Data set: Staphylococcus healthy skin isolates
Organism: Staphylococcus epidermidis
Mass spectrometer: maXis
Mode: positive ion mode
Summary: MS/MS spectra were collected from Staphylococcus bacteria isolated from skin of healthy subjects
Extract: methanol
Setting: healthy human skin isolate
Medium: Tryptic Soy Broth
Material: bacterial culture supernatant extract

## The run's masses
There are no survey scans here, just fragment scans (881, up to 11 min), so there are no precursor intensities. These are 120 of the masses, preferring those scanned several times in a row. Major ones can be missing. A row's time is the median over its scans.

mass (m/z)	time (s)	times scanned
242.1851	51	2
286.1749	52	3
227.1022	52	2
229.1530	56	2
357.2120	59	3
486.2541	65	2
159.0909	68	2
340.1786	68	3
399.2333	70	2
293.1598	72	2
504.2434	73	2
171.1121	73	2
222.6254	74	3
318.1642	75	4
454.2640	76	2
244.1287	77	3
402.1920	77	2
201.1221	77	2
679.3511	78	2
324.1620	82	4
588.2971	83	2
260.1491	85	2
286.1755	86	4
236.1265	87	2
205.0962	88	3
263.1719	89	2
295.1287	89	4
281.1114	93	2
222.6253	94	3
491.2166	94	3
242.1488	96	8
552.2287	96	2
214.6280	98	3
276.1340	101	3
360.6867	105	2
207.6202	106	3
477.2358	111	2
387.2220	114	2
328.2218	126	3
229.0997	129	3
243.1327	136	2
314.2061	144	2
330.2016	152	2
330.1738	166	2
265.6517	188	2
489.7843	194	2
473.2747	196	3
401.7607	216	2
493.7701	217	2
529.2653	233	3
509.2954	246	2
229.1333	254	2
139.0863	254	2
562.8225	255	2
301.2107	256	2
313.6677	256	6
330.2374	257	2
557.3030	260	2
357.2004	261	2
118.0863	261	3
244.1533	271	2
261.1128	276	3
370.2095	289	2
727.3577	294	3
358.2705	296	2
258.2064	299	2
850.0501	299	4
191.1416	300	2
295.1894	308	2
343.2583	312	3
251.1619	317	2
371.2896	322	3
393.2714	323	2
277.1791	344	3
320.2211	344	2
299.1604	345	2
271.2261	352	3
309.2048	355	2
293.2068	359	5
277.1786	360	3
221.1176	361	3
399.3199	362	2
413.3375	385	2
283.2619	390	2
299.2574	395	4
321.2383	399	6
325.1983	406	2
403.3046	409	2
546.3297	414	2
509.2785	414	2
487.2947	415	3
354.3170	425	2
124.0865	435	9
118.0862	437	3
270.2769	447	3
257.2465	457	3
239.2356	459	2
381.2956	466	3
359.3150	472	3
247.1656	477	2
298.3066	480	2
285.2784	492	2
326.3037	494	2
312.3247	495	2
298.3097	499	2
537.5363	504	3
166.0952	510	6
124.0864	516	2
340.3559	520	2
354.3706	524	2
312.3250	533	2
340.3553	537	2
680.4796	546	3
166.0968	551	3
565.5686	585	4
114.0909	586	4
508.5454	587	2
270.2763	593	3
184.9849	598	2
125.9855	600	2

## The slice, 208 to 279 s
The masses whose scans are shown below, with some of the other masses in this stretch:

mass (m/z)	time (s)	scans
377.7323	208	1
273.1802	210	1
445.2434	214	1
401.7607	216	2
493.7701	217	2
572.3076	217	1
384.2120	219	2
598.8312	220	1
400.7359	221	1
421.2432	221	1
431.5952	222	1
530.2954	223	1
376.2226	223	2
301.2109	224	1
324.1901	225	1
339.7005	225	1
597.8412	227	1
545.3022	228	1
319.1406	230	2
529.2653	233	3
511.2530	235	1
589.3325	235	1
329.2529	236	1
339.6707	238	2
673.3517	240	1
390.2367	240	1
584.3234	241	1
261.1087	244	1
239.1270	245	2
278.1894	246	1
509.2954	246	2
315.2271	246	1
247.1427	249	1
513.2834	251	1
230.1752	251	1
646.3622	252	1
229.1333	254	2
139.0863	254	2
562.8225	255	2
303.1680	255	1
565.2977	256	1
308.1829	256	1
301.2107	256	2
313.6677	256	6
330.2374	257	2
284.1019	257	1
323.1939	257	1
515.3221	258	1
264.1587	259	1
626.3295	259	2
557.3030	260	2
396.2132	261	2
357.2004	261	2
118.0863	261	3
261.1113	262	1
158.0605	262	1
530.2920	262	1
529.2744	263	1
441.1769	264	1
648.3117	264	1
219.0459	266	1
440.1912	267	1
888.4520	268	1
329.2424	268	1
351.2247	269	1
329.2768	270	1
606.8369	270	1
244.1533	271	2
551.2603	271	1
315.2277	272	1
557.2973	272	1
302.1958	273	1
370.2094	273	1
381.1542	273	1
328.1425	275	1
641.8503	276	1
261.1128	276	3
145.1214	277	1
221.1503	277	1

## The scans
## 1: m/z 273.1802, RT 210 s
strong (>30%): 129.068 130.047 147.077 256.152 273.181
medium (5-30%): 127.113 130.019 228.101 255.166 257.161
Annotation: Ion formula C13H25N2O4+; adduct and structure open.

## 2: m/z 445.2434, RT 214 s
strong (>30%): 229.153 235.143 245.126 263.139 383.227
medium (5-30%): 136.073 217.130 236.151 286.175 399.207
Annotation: Tentative formulas, best first: C23H33N4O5+ 0.09. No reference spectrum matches.

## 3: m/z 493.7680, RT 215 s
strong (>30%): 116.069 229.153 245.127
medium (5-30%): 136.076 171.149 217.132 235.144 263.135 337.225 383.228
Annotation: Fragments with one fitting formula: 116.069 C5H10NO2+. No formula scored well. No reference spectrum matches.

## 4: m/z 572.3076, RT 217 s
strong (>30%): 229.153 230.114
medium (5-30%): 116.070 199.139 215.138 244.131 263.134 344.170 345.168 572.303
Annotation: Fragments with one fitting formula: 116.070 C5H10NO2+. No formula scored well. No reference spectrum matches.

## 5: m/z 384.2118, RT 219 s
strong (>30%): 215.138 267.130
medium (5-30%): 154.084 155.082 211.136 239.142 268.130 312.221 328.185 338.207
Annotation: Likely formula C18H29N3O6 ([M+H]+, ion C18H30N3O6+). A better scan would help confirm this. Confidence 0.89.
Peaks: 154.084 C3H12N3O4+; 155.082 C7H11N2O2+; 215.138 C10H19N2O3+; 239.142 C17H19O+; 328.185 C15H26N3O5+; 338.207 C17H28N3O4+

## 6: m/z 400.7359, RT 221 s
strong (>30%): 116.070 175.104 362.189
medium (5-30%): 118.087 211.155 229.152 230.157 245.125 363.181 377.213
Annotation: Fragments with one fitting formula: 118.087 C5H12NO2+, 116.070 C5H10NO2+. No formula scored well. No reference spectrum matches.

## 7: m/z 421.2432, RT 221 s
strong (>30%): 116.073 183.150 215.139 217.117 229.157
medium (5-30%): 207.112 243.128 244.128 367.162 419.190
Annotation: Likely formula C21H32N4O5 ([M+H]+, ion C21H33N4O5+). Confidence 0.77. Likely class: Carboxylic acids and derivatives. A better scan would help confirm this.
Peaks: 183.150 C10H19N2O+; 207.112 C11H15N2O2+; 215.139 C10H19N2O3+; 217.117 C9H17N2O4+; 244.128 C10H18N3O4+

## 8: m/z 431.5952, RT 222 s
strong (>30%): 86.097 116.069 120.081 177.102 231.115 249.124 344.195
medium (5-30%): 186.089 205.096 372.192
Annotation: Fragments with one fitting formula: 116.069 C5H10NO2+, 86.097 C5H12N+. No formula scored well. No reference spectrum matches.

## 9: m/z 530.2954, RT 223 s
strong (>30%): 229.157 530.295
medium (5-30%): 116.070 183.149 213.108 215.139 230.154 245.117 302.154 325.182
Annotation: Fragments with one fitting formula: 116.070 C5H10NO2+. No formula scored well. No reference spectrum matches.

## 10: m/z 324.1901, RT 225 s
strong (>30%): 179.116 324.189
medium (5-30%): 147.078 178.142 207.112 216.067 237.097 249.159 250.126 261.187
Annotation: Ion formula probably C16H26N3O4+. A better scan would help confirm this. Confidence 0.71.
Peaks: 147.078 C5H11N2O3+; 178.142 C8H20NO3+; 179.116 C10H15N2O+; 207.112 C11H15N2O2+; 249.159 C14H21N2O2+; 324.189 C16H26N3O4+ precursor

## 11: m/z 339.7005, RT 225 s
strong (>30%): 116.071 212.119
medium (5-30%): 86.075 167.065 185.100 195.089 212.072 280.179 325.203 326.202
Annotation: Fragments with one fitting formula: 116.071 C5H10NO2+. No formula scored well. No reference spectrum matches.

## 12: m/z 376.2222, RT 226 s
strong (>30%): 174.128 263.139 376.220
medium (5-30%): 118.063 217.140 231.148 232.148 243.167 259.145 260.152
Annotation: Ion formula probably C20H30N3O4+. Confidence 0.86. Likely class: Carboxylic acids and derivatives. A better scan would help confirm this.
Peaks: 174.128 C12H16N+; 231.148 C14H19N2O+; 259.145 C15H19N2O2+; 263.139 C14H19N2O3+; 376.220 C20H30N3O4+ precursor

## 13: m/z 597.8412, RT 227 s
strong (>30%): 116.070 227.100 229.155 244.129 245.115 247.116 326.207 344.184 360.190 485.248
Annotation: Fragments with one fitting formula: 116.070 C5H10NO2+. No formula scored well. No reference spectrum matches.

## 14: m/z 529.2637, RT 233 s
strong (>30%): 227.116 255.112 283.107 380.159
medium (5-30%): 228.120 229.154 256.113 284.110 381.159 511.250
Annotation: Ion formula probably C27H37N4O7+. Another ion of the same compound would help confirm this. Confidence 0.76.
Peaks: 227.116 C14H15N2O+; 229.154 C11H21N2O3+; 255.112 C15H15N2O2+; 283.107 C16H15N2O3+; 380.159 C21H22N3O4+; 511.250 C27H35N4O6+

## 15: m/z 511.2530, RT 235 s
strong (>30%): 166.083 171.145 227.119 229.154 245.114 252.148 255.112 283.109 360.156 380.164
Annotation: Likely formula C27H34N4O6 ([M+H]+, ion C27H35N4O6+). A better scan would help confirm this. Confidence 0.90.
Peaks: 166.083 C4H12N3O4+; 227.119 C14H15N2O+; 229.154 C11H21N2O3+; 252.148 C16H18N3+; 255.112 C15H15N2O2+; 283.109 C16H15N2O3+

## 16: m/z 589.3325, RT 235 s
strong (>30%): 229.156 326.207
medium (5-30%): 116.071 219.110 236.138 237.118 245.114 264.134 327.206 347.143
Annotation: Likely formula C29H44N6O7 ([M+H]+, ion C29H45N6O7+). Confidence 0.82.
Peaks: 116.071 C5H10NO2+; 236.138 C12H18N3O2+; 237.118 C7H17N4O5+; 264.134 C13H18N3O3+; 326.207 C16H28N3O4+

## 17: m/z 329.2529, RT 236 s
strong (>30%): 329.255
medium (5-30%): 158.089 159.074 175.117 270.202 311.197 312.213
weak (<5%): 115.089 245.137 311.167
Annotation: Likely formula C16H32N4O3 ([M+H]+, ion C16H33N4O3+).

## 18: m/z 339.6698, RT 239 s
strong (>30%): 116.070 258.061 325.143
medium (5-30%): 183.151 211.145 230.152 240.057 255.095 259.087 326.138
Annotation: Fragments with one fitting formula: 116.070 C5H10NO2+. No formula scored well. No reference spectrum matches.

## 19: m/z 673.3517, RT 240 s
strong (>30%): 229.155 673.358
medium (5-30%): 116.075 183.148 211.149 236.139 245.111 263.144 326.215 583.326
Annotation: Ion formula probably C31H50N6NaO9+. Another ion of the same compound would help confirm this. Confidence 0.52.

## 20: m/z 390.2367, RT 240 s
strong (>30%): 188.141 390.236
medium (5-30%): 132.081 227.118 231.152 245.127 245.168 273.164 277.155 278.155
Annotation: Ion formula probably C21H32N3O4+. A better scan would help confirm this. Confidence 0.76.
Peaks: 132.081 C9H10N+; 227.118 C14H15N2O+; 245.127 C14H17N2O2+; 278.155 C19H20NO+; 390.236 C21H32N3O4+ precursor

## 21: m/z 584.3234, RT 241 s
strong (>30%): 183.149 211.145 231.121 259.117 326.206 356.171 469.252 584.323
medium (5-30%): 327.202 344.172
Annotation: No formula scored well. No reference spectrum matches.

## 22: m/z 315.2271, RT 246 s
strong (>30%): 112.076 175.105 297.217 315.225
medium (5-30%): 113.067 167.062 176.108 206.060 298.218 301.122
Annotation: Ion formula C16H31N2O4+; adduct and structure open. A better scan would help confirm this.

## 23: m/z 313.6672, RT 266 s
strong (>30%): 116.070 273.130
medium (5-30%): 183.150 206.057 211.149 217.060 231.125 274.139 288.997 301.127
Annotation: No formula scored well. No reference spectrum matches.

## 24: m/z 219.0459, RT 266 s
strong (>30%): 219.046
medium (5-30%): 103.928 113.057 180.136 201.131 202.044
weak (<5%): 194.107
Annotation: Ion formula probably C12H11O2S+. A better scan would help confirm this.

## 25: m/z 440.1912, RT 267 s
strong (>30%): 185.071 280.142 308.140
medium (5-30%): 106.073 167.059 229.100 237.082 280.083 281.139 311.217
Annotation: Likely formula C22H25N5O5 ([M+H]+, ion C22H26N5O5+). A better scan would help confirm this. Confidence 0.73.
Peaks: 167.059 C11H7N2+; 185.071 C11H9N2O+; 229.100 C18H13+; 280.083 C14H10N5O2+; 308.140 C18H18N3O2+
Structure candidates for C22H25N5O5 [M+H]+, most likely first: CC(C)CC(NC(=O)c1cc2c(cn1)[nH]c1ccccc12)C(=O)NC(CC(N)=O)C(=O)O (in silico) (0.13); not listed (0.87)

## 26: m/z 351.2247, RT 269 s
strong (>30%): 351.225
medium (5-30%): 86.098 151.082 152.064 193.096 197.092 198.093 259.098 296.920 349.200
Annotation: Ion formula C17H32N2NaO4+; adduct and structure open. Another ion of the same compound would help confirm this.

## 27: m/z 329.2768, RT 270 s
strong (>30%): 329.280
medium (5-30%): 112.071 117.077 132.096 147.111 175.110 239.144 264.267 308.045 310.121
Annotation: Ion formula probably C18H37N2O3+. A better scan would help confirm this.

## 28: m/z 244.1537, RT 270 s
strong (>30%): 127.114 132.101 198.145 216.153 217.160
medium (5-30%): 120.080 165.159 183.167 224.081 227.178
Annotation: Ion formula probably C12H22NO4+. A better scan would help confirm this.

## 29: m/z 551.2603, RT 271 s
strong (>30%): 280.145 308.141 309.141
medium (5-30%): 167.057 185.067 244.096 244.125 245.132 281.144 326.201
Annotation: Likely formula C28H34N6O6 ([M+H]+, ion C28H35N6O6+). Confidence 0.89. Likely class: Carboxylic acids and derivatives.
Peaks: 167.057 C6H7N4O2+; 185.067 C6H9N4O3+; 244.096 C14H14NO3+; 244.125 C5H18N5O6+; 245.132 C19H17+; 280.145 C17H18N3O+; 281.144 C9H21N4O6+

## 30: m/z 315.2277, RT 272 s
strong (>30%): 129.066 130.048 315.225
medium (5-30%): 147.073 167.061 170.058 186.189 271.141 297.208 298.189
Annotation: Ion formula C16H31N2O4+; adduct and structure open. A better scan would help confirm this.

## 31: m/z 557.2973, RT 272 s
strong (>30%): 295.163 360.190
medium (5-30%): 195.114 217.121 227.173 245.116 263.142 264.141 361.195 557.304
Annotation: Likely formula C29H40N4O7 ([M+H]+, ion C29H41N4O7+). A better scan would help confirm this. Confidence 0.74.
Peaks: 217.121 C14H17O2+; 227.173 C12H23N2O2+; 245.116 C15H17O3+; 360.190 C19H26N3O4+

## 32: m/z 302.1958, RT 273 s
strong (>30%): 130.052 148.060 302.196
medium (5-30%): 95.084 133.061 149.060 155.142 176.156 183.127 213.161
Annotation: Tentatively Glu-C10:0, CCCCCCCCCC(=O)NC(CCC(=O)O)C(=O)O or a related isomer (C15H27NO5, [M+H]+). Confidence 0.51. Likely class: Carboxylic acids and derivatives.
Peaks: 95.084 C7H11+; 130.052 C5H8NO3+; 148.060 C5H10NO4+; 149.060 C9H9O2+; 155.142 C10H19O+; 302.196 C15H28NO5+ precursor
Structure candidates for C15H27NO5 [M+H]+, most likely first: Glu-C10:0, CCCCCCCCCC(=O)NC(CCC(=O)O)C(=O)O (0.16); not listed (0.84)

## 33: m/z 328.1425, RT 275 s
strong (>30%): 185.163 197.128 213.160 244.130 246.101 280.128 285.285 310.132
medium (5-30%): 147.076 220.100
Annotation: Precursor loses H2O to 310.132. No formula scored well. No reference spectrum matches.

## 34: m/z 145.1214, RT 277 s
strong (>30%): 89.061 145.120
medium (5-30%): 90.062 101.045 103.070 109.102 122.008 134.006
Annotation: Likely formula C8H16O2 ([M+H]+, ion C8H17O2+). A better scan would help confirm this. Confidence 0.80.
Peaks: 109.102 C8H13+; 145.120 C8H17O2+ precursor
Structure candidates for C8H16O2 [M+H]+, most likely first: Isobutyl butyrate, CCCC(=O)OCC(C)C (0.31); Methyl heptanoate, CCCCCCC(=O)OC (0.14); octanoate, CCCCCCCC(=O)O (0.09); Isobutyl isobutyrate, CC(C)COC(=O)C(C)C (0.07); not listed (0.39)

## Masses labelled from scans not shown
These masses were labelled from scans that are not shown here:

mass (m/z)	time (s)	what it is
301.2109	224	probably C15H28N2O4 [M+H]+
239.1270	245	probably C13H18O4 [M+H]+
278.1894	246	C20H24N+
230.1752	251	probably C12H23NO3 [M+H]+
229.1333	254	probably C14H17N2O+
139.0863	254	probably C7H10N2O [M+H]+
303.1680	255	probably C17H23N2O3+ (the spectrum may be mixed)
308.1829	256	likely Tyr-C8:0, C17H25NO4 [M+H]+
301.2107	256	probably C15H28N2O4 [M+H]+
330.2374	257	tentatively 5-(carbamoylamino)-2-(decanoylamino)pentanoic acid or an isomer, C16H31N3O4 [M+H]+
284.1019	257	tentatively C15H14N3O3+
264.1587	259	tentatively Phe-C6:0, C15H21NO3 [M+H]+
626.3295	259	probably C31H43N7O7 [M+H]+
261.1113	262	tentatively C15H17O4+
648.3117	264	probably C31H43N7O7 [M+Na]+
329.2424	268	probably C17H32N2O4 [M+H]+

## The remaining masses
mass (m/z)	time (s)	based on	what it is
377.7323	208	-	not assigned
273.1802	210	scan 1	probably C13H25N2O4+
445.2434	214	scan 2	not assigned
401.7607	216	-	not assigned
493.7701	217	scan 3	not assigned
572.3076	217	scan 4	not assigned
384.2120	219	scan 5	probably C18H29N3O6 [M+H]+
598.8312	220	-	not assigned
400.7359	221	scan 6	not assigned
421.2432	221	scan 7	probably C21H32N4O5 [M+H]+
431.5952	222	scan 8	not assigned
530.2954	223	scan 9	not assigned
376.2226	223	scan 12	tentatively C20H30N3O4+
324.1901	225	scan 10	tentatively C16H26N3O4+
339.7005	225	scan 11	not assigned
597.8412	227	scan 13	not assigned
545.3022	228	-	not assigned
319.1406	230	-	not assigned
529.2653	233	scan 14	tentatively C27H37N4O7+
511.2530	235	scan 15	probably C27H34N4O6 [M+H]+
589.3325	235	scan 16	probably C29H44N6O7 [M+H]+
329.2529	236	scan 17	probably C16H32N4O3 [M+H]+
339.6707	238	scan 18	not assigned
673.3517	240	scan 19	tentatively C31H50N6NaO9+
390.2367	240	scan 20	tentatively C21H32N3O4+
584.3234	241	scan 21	not assigned
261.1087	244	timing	probably [M+Na]+ of the molecule that gives 239.1270 (C13H18O4)
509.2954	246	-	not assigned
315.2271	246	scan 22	probably C16H31N2O4+
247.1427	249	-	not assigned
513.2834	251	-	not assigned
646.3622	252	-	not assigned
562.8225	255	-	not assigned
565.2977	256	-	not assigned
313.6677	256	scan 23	not assigned
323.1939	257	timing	probably [M+Na]+ of the molecule that gives 301.2107 (C15H28N2O4)
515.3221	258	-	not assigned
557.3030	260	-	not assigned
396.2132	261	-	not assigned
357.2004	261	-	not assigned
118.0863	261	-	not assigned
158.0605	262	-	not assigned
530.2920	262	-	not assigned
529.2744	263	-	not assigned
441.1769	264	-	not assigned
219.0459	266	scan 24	tentatively C12H11O2S+
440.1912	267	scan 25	probably C22H25N5O5 [M+H]+
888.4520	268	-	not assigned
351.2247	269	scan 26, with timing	probably [M+Na]+ of the molecule that gives 329.2424 (C17H32N2O4)
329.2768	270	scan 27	tentatively C18H37N2O3+
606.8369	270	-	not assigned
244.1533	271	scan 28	tentatively C12H22NO4+
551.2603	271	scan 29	probably C28H34N6O6 [M+H]+
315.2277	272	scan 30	probably C16H31N2O4+
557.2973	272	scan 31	probably C29H40N4O7 [M+H]+
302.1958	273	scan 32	tentatively Glu-C10:0 or an isomer, C15H27NO5 [M+H]+
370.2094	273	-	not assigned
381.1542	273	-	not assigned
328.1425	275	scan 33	not assigned
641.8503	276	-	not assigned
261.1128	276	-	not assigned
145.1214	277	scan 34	probably C8H16O2 [M+H]+
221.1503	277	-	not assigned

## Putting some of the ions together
- At 245 s, 2 masses probably come from one molecule, C13H18O4: 239.1270 [M+H]+ and 261.1087 [M+Na]+.
- At 256 s, 2 masses probably come from one molecule, C15H28N2O4: 301.2107 [M+H]+ and 323.1939 [M+Na]+.
- At 268 s, 2 masses probably come from one molecule, C17H32N2O4: 329.2424 [M+H]+ and 351.2247 [M+Na]+.